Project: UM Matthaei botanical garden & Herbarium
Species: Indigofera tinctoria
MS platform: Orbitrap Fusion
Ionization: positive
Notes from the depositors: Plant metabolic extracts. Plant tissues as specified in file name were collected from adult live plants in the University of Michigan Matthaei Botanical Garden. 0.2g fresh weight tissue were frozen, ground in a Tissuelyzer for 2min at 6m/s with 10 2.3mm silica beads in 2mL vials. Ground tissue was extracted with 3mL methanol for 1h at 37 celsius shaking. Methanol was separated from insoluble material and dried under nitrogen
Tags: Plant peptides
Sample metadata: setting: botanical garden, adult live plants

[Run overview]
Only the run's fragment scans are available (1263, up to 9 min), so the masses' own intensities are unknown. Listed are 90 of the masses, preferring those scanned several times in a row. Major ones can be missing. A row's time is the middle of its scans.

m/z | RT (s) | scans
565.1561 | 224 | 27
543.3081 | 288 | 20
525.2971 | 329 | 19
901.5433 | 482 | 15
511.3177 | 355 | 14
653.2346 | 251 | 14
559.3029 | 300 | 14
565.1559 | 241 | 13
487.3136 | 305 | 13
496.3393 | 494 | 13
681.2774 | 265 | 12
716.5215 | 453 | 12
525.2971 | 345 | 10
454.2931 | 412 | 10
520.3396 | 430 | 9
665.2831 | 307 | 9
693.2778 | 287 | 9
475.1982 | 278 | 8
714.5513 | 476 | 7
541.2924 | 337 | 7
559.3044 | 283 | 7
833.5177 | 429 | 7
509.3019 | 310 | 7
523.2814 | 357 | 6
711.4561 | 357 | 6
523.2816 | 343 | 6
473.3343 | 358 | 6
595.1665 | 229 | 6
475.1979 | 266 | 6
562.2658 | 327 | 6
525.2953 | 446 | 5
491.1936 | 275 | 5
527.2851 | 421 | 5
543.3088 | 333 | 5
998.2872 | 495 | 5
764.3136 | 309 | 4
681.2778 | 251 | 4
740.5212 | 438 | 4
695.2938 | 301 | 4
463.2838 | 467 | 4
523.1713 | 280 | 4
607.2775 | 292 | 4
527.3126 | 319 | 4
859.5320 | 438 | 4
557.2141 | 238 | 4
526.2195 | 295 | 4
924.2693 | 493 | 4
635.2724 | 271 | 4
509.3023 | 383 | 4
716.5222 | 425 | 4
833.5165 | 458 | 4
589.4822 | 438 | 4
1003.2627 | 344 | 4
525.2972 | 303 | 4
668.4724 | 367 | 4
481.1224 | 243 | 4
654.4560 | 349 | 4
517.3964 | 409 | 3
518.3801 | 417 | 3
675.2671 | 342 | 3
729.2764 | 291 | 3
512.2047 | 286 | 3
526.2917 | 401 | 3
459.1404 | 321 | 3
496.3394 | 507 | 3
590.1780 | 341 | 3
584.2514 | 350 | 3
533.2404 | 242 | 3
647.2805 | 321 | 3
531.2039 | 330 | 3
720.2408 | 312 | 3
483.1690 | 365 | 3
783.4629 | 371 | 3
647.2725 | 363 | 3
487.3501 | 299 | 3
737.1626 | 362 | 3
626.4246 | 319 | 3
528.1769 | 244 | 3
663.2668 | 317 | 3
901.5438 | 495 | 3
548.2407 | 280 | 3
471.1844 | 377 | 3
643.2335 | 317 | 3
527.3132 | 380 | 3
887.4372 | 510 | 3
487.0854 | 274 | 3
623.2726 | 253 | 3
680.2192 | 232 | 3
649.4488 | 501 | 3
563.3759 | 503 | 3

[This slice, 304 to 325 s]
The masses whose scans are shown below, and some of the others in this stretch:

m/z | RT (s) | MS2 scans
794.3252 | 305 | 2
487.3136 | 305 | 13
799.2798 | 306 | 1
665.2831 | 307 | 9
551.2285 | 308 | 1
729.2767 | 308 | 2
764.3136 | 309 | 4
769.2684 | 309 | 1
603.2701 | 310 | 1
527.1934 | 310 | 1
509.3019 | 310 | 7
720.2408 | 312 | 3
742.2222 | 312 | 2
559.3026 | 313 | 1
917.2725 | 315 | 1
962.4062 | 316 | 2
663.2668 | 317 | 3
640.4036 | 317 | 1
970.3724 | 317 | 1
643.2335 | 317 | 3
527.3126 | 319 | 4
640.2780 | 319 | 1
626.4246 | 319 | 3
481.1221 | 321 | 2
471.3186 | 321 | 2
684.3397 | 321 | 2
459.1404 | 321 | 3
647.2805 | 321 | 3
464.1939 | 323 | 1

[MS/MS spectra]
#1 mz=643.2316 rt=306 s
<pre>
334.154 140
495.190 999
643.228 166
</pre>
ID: Ranked ion formulas (unconfirmed): C35H35N2O10+ 0.10. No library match.

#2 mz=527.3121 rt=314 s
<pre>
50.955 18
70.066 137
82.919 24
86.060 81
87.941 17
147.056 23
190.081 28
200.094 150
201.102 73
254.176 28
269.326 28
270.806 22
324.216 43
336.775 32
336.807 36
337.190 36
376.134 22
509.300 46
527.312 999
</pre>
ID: Precursor loses H2O to 509.300. Ranked ion formulas (unconfirmed): C30H43N2O6+ 0.70. Under C30H43N2O6+: assigned product ions: 509.300 C30H41N2O5+, 337.190 C21H25N2O2+, 324.216 C18H30NO4+, 201.102 C12H13N2O+, 86.060 C4H8NO+, 70.066 C4H8N+. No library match.

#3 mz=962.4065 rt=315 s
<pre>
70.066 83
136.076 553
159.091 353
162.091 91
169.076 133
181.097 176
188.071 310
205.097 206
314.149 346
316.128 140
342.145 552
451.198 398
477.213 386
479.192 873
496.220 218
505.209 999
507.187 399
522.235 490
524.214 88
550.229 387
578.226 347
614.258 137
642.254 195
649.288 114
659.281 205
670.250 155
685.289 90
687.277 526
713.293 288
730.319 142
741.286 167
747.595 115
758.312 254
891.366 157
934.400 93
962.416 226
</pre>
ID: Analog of Legumenin (CC(C)C1NC(=O)C2NC(=O)C(Cc3ccc(O)cc3)NC(=O)C3CCCN3C(=O)C3CC(Oc4ccc(cc4)CC(NC1=O)C(=O)NC(C(C)O)C(=O)NC(C(=O)O)Cc1cn2c2ccccc12)C(=O)N3); mass difference -30.0106, -CH2O. Formula C49H55N9O12, [M+H]+. The scaffold is a hypothesis.

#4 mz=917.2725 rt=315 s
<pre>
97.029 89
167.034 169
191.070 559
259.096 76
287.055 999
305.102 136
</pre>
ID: Ion formula C43H49O22+; adduct and structure open. Class: Flavonoids.

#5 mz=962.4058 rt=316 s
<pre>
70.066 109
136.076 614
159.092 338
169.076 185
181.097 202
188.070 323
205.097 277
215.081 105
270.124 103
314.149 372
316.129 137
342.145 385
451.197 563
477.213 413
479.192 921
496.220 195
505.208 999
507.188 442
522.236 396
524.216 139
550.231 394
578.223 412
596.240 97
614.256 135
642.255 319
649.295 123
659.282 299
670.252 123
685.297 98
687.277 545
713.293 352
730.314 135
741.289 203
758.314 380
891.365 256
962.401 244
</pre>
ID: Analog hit: Legumenin | CC(C)C1NC(=O)C2NC(=O)C(Cc3ccc(O)cc3)NC(=O)C3CCCN3C(=O)C3CC(Oc4ccc(cc4)CC(NC1=O)C(=O)NC(C(C)O)C(=O)NC(C(=O)O)Cc1cn2c2ccccc12)C(=O)N3 | [M+H]+ | delta -30.0106 | -CH2O. So [M+H]+ of C49H55N9O12. The link is tentative.

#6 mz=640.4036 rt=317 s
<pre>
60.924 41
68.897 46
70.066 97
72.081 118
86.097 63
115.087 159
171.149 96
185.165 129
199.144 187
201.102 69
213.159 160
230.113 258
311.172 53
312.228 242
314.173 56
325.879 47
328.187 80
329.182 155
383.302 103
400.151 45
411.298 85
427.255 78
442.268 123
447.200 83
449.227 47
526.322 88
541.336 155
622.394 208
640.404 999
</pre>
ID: Precursor loses H2O to 622.394. Best ion formula, uncertain: C30H54N7O8+.

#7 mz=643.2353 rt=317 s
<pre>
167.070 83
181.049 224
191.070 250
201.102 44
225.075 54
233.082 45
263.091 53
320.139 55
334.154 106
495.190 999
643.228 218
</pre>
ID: Best ion formula, uncertain: C33H39O13+. A better scan would help confirm this.

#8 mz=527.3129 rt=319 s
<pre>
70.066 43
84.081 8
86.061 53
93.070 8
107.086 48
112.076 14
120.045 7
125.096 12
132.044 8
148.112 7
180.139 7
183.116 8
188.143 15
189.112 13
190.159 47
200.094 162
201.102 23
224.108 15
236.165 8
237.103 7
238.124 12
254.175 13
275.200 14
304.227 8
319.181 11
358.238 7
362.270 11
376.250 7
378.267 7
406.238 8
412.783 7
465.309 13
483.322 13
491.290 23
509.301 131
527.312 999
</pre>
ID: Precursor loses H2O to 509.301. Ranked ion formulas (unconfirmed): C30H43N2O6+ 0.52. Under C30H43N2O6+: fragment formulas: 509.301 C30H41N2O5+, 201.102 C12H13N2O+, 190.159 C13H20N+, 107.086 C8H11+, 86.061 C4H8NO+, 70.066 C4H8N+. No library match.

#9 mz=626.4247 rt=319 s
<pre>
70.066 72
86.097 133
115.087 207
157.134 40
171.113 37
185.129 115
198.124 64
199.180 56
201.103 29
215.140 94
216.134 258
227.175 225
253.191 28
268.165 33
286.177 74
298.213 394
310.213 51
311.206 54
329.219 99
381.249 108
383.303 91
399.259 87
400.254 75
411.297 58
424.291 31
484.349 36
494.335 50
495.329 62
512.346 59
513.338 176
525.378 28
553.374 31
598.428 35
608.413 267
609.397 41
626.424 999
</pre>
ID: Likely formula C30H55N7O7 ([M+H]+, ion C30H56N7O7+).

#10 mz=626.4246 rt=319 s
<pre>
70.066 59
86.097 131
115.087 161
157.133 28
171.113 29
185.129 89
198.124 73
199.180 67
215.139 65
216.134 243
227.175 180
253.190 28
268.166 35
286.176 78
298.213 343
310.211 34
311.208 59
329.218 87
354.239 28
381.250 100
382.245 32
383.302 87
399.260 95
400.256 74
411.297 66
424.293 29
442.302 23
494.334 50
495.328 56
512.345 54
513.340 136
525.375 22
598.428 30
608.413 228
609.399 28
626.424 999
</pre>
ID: Likely formula C30H55N7O7 ([M+H]+, ion C30H56N7O7+).

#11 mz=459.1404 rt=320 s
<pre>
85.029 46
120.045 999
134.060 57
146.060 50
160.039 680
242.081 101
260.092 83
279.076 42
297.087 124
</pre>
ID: Assigned product ions: 297.087 C16H13N2O4+, 160.039 C9H6NO2+, 120.045 C7H6NO+. Likely formula C22H22N2O9 ([M+H]+, ion C22H23N2O9+). Class: Benzene and substituted derivatives.

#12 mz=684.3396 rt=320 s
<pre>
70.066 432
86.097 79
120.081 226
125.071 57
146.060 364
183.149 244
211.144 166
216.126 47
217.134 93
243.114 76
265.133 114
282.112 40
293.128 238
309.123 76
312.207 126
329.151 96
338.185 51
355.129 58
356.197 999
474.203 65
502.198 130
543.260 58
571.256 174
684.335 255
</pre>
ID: Peaks explained: 356.197 C20H26N3O3+, 293.128 C18H17N2O2+, 183.149 C10H19N2O+, 146.060 C9H8NO+, 120.081 C8H10N+, 70.066 C4H8N+. Likely formula C38H45N5O7 ([M+H]+, ion C38H46N5O7+).

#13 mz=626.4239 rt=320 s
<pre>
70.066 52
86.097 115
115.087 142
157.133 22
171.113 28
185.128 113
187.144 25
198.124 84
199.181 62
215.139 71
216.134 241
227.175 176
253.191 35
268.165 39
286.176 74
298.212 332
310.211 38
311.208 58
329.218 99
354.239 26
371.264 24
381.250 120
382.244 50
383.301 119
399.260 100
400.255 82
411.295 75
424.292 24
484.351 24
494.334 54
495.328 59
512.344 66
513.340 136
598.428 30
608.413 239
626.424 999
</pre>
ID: Peaks explained: 298.212 C15H28N3O3+, 216.134 C9H18N3O3+. Likely formula C30H55N7O7 ([M+H]+, ion C30H56N7O7+). Class: Carboxylic acids and derivatives.

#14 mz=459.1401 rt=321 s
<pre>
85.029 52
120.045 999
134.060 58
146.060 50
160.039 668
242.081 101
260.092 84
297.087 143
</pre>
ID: Likely formula C22H22N2O9 ([M+H]+, ion C22H23N2O9+).

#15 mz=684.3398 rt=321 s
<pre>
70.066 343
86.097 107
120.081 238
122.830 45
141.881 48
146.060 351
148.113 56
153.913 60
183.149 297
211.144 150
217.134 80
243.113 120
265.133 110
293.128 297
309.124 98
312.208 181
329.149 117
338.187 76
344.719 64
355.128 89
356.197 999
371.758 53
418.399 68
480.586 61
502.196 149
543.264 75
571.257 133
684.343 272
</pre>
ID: Peaks explained: 356.197 C20H26N3O3+, 183.149 C10H19N2O+, 146.060 C9H8NO+, 70.066 C4H8N+. Likely formula C38H45N5O7 ([M+H]+, ion C38H46N5O7+).

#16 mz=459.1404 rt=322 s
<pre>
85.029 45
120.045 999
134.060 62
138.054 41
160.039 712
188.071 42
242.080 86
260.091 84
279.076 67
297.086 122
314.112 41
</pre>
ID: Likely formula C22H22N2O9 ([M+H]+, ion C22H23N2O9+). Class: Benzene and substituted derivatives.

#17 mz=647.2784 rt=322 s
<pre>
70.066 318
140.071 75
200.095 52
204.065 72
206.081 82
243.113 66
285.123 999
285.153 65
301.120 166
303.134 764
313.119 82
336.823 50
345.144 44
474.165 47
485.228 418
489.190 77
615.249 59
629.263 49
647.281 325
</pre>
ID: Precursor loses C6H10O5 to 485.228. By mass alone: 70.066 C4H8N+. Often a marker: 70.066 (proline immonium); isomers are possible. Formula: undetermined. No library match.

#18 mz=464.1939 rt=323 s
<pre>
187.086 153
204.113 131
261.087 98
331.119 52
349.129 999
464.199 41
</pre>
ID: Formula: undetermined. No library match.

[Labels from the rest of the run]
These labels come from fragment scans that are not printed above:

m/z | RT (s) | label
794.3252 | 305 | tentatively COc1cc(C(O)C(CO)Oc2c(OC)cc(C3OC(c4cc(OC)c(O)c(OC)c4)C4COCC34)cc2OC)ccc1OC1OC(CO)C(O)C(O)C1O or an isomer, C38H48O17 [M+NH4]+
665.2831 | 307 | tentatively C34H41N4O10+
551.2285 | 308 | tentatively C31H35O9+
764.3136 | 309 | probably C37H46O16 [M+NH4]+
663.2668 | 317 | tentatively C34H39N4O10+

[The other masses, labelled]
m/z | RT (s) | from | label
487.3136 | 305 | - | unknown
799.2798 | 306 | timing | probably [M+Na]+ of the molecule that gives 794.3252 (C38H48O17)
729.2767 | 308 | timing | probably [M+H-H2O]+ of the molecule that gives 764.3136 (C37H46O16)
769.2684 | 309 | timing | probably [M+Na]+ of the molecule that gives 764.3136 (C37H46O16)
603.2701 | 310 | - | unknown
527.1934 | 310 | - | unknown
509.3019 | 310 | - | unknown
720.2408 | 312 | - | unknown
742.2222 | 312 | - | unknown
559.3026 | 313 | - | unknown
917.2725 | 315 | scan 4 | C43H49O22+
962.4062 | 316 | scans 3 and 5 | probably C49H55N9O12 [M+H]+
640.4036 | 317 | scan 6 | tentatively C30H54N7O8+
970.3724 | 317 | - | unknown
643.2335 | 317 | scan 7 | tentatively C33H39O13+
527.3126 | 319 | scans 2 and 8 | unknown
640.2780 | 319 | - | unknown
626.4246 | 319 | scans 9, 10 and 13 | probably C30H55N7O7 [M+H]+
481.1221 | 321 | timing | probably [M+Na]+ of the molecule that gives 459.1404 (C22H22N2O9)
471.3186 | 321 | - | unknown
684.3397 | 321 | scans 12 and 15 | probably C38H45N5O7 [M+H]+
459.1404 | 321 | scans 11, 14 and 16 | probably C22H22N2O9 [M+H]+
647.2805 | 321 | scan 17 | unknown
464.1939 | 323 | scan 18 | unknown

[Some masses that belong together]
- At 305 s, 2 masses probably come from one molecule, tentatively COc1cc(C(O)C(CO)Oc2c(OC)cc(C3OC(c4cc(OC)c(O)c(OC)c4)C4COCC34)cc2OC)ccc1OC1OC(CO)C(O)C(O)C1O or an isomer (C38H48O17): 794.3252 [M+NH4]+ and 799.2798 [M+Na]+.
- At 309 s, 3 masses probably come from one molecule, C37H46O16: 764.3136 [M+NH4]+, 769.2684 [M+Na]+ and 729.2767 [M+H-H2O]+.
- At 321 s, 2 masses probably come from one molecule, C22H22N2O9: 459.1404 [M+H]+ and 481.1221 [M+Na]+.